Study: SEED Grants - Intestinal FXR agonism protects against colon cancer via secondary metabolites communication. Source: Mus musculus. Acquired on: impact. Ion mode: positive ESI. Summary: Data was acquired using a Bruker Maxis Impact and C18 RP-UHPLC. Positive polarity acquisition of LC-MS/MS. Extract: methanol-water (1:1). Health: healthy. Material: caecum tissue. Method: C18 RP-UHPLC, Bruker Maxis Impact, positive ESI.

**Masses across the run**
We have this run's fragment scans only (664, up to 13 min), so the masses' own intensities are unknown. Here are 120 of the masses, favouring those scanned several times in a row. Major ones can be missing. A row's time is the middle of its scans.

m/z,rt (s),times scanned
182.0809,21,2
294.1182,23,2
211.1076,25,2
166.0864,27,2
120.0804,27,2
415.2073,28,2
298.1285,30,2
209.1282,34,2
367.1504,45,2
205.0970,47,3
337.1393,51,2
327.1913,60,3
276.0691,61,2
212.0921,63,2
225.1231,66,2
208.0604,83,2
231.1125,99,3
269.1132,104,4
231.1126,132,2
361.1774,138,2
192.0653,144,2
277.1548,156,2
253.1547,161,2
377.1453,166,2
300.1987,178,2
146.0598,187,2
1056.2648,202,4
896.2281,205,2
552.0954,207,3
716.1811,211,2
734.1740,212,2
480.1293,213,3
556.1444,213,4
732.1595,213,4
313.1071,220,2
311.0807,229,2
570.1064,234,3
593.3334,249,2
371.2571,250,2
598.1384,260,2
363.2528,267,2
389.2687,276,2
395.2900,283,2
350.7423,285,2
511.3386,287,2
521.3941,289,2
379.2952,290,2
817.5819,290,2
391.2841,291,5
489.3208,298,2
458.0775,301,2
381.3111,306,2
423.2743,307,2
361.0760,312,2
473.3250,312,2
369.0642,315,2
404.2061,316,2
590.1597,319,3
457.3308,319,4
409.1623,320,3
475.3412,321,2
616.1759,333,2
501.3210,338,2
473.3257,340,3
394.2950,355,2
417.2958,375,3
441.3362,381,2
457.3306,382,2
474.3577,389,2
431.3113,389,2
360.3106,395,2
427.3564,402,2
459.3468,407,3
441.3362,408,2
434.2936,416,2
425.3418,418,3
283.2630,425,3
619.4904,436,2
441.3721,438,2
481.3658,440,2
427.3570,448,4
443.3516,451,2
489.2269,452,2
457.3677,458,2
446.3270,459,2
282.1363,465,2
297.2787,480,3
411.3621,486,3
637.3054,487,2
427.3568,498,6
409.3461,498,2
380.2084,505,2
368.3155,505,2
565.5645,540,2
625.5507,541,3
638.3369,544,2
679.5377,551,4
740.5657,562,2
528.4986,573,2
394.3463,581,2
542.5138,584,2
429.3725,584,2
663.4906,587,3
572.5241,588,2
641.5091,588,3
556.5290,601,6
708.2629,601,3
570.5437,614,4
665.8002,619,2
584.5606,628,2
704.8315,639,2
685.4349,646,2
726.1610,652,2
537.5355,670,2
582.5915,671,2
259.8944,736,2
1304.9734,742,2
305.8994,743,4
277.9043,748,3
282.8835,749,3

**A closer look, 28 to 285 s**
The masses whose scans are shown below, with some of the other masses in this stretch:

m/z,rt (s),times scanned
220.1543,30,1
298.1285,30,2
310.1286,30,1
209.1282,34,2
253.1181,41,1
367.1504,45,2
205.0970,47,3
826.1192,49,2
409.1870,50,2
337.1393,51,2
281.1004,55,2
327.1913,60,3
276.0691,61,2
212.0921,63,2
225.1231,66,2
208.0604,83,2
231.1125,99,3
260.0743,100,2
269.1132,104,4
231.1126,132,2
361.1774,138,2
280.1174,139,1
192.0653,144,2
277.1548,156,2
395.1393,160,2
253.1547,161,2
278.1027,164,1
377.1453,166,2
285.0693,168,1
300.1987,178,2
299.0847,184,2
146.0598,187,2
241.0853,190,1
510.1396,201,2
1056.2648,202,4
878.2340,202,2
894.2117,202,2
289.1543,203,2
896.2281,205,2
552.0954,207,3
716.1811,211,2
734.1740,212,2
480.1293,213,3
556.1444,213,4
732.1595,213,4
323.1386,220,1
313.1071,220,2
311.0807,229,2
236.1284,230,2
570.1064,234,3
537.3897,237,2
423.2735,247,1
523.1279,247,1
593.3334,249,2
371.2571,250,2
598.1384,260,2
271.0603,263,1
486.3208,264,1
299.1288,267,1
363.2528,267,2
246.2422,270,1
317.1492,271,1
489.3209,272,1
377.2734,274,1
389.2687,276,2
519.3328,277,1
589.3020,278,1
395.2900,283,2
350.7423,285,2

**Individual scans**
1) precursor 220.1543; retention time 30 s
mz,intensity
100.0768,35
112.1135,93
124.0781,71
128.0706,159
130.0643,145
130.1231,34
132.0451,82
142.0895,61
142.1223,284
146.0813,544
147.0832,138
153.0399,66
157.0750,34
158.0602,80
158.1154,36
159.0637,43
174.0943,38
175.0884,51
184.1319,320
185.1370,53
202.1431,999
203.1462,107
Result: Losses from the precursor: H2O to 202.1431, 2 H2O to 184.1319. [M+H]+ of C10H21NO4; best candidate, uncertain: Miglustat, CCCCN1CC(O)C(O)C(O)C1CO. This scan alone may not settle the call. (p = 0.54).
Ranked candidates for C10H21NO4 [M+H]+: Miglustat, CCCCN1CC(O)C(O)C(O)C1CO (0.54) | 2-butyl-6-(hydroxymethyl)piperidine-3,4,5-triol, CCCCC1NC(CO)C(O)C(O)C1O (0.07) | other (0.39)

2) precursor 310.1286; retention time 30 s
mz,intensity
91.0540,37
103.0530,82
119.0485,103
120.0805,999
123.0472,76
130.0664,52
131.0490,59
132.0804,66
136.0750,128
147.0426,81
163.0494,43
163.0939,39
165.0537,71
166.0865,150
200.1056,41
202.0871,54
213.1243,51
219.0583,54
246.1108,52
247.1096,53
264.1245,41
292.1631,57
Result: Peaks explained: 166.0865 C9H12NO2+, 165.0537 C9H9O3+, 136.0750 C8H10NO+, 132.0804 C9H10N+, 120.0805 C8H10N+, 119.0485 C8H7O+. Ion formula C15H20NO6+; adduct and structure open. (p = 0.99)

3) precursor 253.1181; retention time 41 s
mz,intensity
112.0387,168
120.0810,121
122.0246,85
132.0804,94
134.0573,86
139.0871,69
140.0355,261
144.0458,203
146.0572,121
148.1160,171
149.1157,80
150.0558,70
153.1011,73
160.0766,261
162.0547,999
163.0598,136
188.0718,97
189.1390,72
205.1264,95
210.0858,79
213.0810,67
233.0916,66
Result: Ion formula C12H17N2O4+; adduct and structure open. (p = 0.92)

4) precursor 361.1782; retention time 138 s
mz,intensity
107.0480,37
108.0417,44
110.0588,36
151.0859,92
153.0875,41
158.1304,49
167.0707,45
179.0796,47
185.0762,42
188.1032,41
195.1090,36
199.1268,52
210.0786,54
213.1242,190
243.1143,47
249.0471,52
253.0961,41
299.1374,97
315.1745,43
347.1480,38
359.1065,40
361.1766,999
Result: By mass alone: 151.0859 C8H11N2O+.

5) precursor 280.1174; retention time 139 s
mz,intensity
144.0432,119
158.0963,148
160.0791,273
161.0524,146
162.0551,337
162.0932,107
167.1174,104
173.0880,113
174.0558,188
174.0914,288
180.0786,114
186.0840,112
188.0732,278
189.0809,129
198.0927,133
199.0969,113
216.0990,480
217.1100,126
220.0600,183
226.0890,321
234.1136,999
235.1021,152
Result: Assigned product ions: 220.0600 C11H10NO4+, 174.0914 C11H12NO+, 162.0551 C9H8NO2+, 158.0963 C11H12N+. Ion formula probably C14H18NO5+.

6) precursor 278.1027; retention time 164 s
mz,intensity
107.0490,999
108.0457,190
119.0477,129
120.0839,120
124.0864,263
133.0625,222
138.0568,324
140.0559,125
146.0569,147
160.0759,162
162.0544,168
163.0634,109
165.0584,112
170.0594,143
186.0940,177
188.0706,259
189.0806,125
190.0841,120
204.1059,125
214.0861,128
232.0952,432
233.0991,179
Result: Losses from the precursor: CH2O2 + H2O to 214.0861. Ion formula probably C14H16NO5+. This scan alone may not settle the call.

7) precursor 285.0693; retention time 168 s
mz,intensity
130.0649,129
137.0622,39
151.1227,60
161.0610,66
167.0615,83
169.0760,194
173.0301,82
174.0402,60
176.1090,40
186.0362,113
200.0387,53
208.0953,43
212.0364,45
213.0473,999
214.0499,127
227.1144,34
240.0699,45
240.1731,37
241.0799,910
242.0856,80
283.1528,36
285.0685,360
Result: Losses from the precursor: CO2 to 241.0799. Peaks explained: 241.0799 C14H13N2S+, 213.0473 C12H9N2S+. Ion formula probably C15H13N2O2S+. (p = 0.69)

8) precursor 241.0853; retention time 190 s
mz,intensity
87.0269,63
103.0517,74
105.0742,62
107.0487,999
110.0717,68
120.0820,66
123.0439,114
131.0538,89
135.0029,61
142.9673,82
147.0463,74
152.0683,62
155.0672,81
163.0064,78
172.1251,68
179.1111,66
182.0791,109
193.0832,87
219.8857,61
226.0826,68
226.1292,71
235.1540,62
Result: Fragment formulas: 123.0439 C7H7O2+, 107.0487 C7H7O+. Ion formula probably C15H13O3+. (p = 0.79)

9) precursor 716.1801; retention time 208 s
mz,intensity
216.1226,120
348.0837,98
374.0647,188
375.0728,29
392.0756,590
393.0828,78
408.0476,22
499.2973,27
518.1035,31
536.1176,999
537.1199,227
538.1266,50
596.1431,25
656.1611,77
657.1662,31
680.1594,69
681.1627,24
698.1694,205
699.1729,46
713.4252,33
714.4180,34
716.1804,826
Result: Assigned ions: 698.1694 C26H29FN7O15+, 680.1594 C26H27FN7O14+, 216.1226 C10H18NO4+. Level 4: C26H30FN7O16 | [M+H]+.

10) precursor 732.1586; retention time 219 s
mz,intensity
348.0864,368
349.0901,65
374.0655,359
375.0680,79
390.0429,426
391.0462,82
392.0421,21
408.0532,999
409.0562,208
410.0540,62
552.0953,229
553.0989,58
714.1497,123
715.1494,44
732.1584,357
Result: Assigned ions: 408.0532 C15H13F3NO9+, 390.0429 C15H11F3NO8+. Formula only (level 4): ion C27H33F3NO19+; adduct uncertain.

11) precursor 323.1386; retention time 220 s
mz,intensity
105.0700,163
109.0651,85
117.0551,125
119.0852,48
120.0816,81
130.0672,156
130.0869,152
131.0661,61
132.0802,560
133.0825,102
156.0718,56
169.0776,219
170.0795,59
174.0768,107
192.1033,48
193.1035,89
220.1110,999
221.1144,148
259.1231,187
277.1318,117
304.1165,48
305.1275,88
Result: Fragments: 259.1231 C18H15N2+, 220.1110 C16H14N+, 132.0802 C9H10N+, 130.0869 C6H12NO2+, 117.0551 C5H9O3+, 105.0700 C8H9+. Likely formula C19H18N2O3 ([M+H]+, ion C19H19N2O3+). (p = 0.90).
Ranked candidates for C19H18N2O3 [M+H]+: O=C(CNC(Cc1ccccc1)C(=O)O)c1c[nH]c2ccccc12 (in silico) (0.16) | other (0.84)

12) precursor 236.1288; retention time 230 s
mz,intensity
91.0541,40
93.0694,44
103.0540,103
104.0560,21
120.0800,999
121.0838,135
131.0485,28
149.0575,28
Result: [M+H]+, C13H17NO3, c1cccc(CC(NC(=O)CCC)C(=O)O)c1, Phe-C4:0 [level 2] No standard was run, so an isomer is possible.

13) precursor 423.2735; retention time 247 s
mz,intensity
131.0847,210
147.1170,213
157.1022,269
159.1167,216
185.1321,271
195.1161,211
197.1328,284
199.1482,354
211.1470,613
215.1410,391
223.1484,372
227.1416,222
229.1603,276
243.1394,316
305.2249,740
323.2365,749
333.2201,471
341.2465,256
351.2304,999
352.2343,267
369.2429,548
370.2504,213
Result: Fragment formulas: 323.2365 C23H31O+, 305.2249 C23H29+, 223.1484 C17H19+, 211.1470 C16H19+, 199.1482 C15H19+, 197.1328 C15H17+. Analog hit: 3a-7,12-diketo-cholanic-acid | CC(CCC(=O)O)C1CCC2C3C(=O)CC4CC(O)CCC4(C)C3CC(=O)C12C | [M+H]+ | delta +18.0106 | +H2O. 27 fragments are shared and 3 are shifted. That gives C24H39O6+. The scaffold is a hypothesis.

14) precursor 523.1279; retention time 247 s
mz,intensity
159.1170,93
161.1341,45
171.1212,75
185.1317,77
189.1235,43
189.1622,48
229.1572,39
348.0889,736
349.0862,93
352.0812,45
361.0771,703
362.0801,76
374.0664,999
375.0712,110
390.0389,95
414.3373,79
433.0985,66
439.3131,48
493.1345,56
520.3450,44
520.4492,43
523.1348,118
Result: By mass alone: 159.1170 C12H15+. Formula candidates: C25H23N4O7S+, score 0.08.

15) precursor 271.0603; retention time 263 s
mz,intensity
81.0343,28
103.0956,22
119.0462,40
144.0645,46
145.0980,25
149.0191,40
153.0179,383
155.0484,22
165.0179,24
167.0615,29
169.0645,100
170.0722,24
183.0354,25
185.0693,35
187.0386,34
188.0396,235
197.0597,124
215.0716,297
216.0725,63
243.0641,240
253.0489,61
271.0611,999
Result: Assigned ions: 243.0641 C14H11O4+, 153.0179 C7H5O4+. Ion formula C15H11O5+; adduct and structure open. (p = 0.99)

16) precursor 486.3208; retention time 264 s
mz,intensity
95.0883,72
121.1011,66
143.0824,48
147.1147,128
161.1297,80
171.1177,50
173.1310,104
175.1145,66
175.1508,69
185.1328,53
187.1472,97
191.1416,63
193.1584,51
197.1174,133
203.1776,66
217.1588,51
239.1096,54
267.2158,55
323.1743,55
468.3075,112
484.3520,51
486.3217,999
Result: Ion formula C29H44NO5+; adduct and structure open.

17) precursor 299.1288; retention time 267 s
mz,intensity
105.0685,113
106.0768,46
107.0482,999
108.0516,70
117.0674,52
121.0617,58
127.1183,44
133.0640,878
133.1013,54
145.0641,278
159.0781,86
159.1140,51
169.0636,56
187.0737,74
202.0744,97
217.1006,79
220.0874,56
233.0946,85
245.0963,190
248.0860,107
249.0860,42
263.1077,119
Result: Losses from the precursor: 2 H2O to 263.1077, 3 H2O to 245.0963. Peaks explained: 245.0963 C18H13O+, 145.0641 C10H9O+, 133.0640 C9H9O+, 107.0482 C7H7O+. [M+H]+ of C18H18O4, probably Enterolactone, O=C1OCC(Cc2cccc(O)c2)C1Cc1cccc(O)c1. (p = 0.86). Class: Furanoid lignans.
Ranked candidates for C18H18O4 [M+H]+: Enterolactone, O=C1OCC(Cc2cccc(O)c2)C1Cc1cccc(O)c1 (0.86) | other (0.14)

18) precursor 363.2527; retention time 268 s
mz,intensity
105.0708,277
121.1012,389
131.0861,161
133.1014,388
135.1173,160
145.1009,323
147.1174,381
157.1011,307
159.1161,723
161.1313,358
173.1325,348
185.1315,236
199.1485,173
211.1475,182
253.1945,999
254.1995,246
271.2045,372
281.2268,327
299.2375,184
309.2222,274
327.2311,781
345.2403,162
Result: Losses from the precursor: 2 H2O to 327.2311, CH2O2 + H2O to 299.2375. Assigned ions: 327.2311 C22H31O2+, 253.1945 C19H25+. Likely formula C22H34O4 ([M+H]+, ion C22H35O4+). (p = 0.83). Class: Steroids and steroid derivatives.
Ranked candidates: Dinorhyocholic acid, CC(C(=O)O)C1CCC2C3C(O)C(O)C4CC(O)CCC4(C)C3CCC12C as [M+H-H2O]+ (0.12) | CC1C(=O)OC2CC3C4CCC5CC(O)C(O)CC5(C)C4CCC3(C)C21 as [M+H]+ (0.09) | CC(C(=O)O)C1CCC2C3CCC4CC(O)CCC4(C)C3C(=O)CC12C as [M+H]+ (0.08) | Dinoravicholic acid, CC(C(=O)O)C1C(O)CC2C3C(O)CC4CC(O)CCC4(C)C3CCC21C as [M+H-H2O]+ (0.07) | other (0.64)

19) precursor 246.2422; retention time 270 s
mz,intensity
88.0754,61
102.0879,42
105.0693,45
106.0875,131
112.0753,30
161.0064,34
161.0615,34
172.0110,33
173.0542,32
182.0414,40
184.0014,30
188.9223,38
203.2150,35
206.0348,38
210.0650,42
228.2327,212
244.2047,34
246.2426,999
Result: Likely formula C14H31NO2 ([M+H]+, ion C14H32NO2+).

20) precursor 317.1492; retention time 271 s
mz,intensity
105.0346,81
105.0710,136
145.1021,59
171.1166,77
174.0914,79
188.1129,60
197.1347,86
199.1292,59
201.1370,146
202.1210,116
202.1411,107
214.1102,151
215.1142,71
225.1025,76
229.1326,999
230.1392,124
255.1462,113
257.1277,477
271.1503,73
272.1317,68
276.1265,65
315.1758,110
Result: Losses from the precursor: C2H4O2 to 257.1277. Fragments: 257.1277 C15H17N2O2+, 229.1326 C14H17N2O+, 225.1025 C14H13N2O+, 174.0914 C11H12NO+, 171.1166 C13H15+. Likely formula C17H20N2O4 ([M+H]+, ion C17H21N2O4+). (p = 0.72)

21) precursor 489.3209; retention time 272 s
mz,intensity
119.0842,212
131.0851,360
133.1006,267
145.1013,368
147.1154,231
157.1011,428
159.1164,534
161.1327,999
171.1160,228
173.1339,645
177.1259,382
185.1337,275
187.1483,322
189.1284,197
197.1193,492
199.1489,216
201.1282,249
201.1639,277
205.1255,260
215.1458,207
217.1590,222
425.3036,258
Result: Losses from the precursor: CH2O2 + H2O to 425.3036. Peaks explained: 161.1327 C12H17+, 159.1164 C12H15+. Ion formula probably C29H45O6+.

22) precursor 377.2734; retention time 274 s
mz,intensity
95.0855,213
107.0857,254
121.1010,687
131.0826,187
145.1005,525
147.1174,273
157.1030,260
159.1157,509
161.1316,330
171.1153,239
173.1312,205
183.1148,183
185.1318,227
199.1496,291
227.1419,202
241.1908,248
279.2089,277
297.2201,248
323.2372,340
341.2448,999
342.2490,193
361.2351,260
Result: By mass alone: 161.1316 C12H17+, 145.1005 C11H13+, 121.1010 C9H13+, 107.0857 C8H11+, 95.0855 C7H11+.

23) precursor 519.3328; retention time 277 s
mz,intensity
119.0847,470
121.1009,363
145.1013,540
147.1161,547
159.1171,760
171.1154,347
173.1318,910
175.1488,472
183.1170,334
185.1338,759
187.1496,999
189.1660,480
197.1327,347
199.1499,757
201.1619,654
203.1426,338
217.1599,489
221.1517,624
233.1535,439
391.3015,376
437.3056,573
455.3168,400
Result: Losses from the precursor: CH2O2 + H2O to 455.3168. Ion formula probably C30H47O7+. This scan alone may not settle the call.

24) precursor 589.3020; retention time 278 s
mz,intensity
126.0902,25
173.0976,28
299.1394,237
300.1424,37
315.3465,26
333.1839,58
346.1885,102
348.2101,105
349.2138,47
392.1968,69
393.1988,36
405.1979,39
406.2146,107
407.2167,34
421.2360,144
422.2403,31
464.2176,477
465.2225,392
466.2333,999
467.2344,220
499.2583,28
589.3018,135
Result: Likely formula C33H40N4O6 ([M+H]+, ion C33H41N4O6+). (p = 0.96). Class: Tetrapyrroles and derivatives.
Ranked candidates for C33H40N4O6 [M+H]+: CC=C1C(=CC2=NC(=Cc3[nH]c(CC4NC(=O)C(CC)=C4C)c(C)c3CCC(=O)O)C(CCC(=O)O)=C2C)NC(=O)C1C (in silico) (0.12) | other (0.88)

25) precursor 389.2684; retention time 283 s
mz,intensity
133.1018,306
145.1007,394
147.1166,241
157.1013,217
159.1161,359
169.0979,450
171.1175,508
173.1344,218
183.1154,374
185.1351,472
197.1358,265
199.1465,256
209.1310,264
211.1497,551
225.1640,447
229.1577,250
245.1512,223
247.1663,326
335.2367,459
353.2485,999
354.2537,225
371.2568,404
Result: Losses from the precursor: H2O to 371.2568, 3 H2O to 335.2367. Ion formula C24H37O4+; adduct and structure open. This scan alone may not settle the call.

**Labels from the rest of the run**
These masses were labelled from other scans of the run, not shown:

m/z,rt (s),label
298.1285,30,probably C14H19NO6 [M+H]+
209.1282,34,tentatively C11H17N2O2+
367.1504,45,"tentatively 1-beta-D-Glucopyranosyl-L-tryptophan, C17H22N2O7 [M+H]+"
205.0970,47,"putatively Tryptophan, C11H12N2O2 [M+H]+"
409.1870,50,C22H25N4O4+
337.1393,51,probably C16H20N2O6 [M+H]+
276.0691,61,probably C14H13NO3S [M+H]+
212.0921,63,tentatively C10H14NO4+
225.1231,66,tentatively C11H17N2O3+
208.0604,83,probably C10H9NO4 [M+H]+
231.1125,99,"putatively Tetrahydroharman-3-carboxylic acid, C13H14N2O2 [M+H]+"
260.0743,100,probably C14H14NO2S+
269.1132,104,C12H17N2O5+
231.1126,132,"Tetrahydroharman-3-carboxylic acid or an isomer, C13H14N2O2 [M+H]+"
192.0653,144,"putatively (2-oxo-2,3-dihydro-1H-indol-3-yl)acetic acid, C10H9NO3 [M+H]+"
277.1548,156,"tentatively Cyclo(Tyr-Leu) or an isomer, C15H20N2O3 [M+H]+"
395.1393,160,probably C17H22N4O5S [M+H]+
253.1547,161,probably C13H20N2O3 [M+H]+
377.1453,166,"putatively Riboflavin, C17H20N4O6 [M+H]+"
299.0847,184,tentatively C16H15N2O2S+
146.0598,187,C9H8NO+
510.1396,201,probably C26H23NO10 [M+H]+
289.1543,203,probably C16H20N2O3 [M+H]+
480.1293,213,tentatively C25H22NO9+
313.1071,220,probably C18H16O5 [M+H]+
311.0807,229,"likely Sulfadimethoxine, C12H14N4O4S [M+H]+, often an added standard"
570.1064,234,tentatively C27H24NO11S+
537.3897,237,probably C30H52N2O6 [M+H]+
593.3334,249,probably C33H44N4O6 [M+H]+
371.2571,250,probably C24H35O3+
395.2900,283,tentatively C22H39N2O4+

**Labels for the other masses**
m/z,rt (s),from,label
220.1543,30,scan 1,"tentatively Miglustat, C10H21NO4 [M+H]+"
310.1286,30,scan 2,C15H20NO6+
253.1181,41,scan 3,C12H17N2O4+
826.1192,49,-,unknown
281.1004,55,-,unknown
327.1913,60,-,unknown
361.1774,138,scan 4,unknown
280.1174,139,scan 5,tentatively C14H18NO5+
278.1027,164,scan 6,tentatively C14H16NO5+
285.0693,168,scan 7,tentatively C15H13N2O2S+
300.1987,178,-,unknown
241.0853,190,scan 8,tentatively C15H13O3+
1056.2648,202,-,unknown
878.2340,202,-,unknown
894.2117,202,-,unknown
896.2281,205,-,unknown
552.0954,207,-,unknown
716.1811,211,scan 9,probably C26H30FN7O16 [M+H]+
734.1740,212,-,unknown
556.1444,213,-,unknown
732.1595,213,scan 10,C27H33F3NO19+
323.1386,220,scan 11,probably C19H18N2O3 [M+H]+
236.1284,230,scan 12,"putatively Phe-C4:0, C13H17NO3 [M+H]+"
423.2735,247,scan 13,C24H39O6+
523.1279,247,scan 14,unknown
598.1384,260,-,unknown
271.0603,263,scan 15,C15H11O5+
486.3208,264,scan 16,probably C29H44NO5+
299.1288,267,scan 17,"likely Enterolactone, C18H18O4 [M+H]+"
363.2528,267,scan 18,probably C22H34O4 [M+H]+
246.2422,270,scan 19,probably C14H31NO2 [M+H]+
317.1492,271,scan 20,probably C17H20N2O4 [M+H]+
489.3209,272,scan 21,tentatively C29H45O6+
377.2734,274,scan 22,unknown
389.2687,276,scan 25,probably C24H37O4+
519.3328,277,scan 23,tentatively C30H47O7+
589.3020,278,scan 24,probably C33H40N4O6 [M+H]+
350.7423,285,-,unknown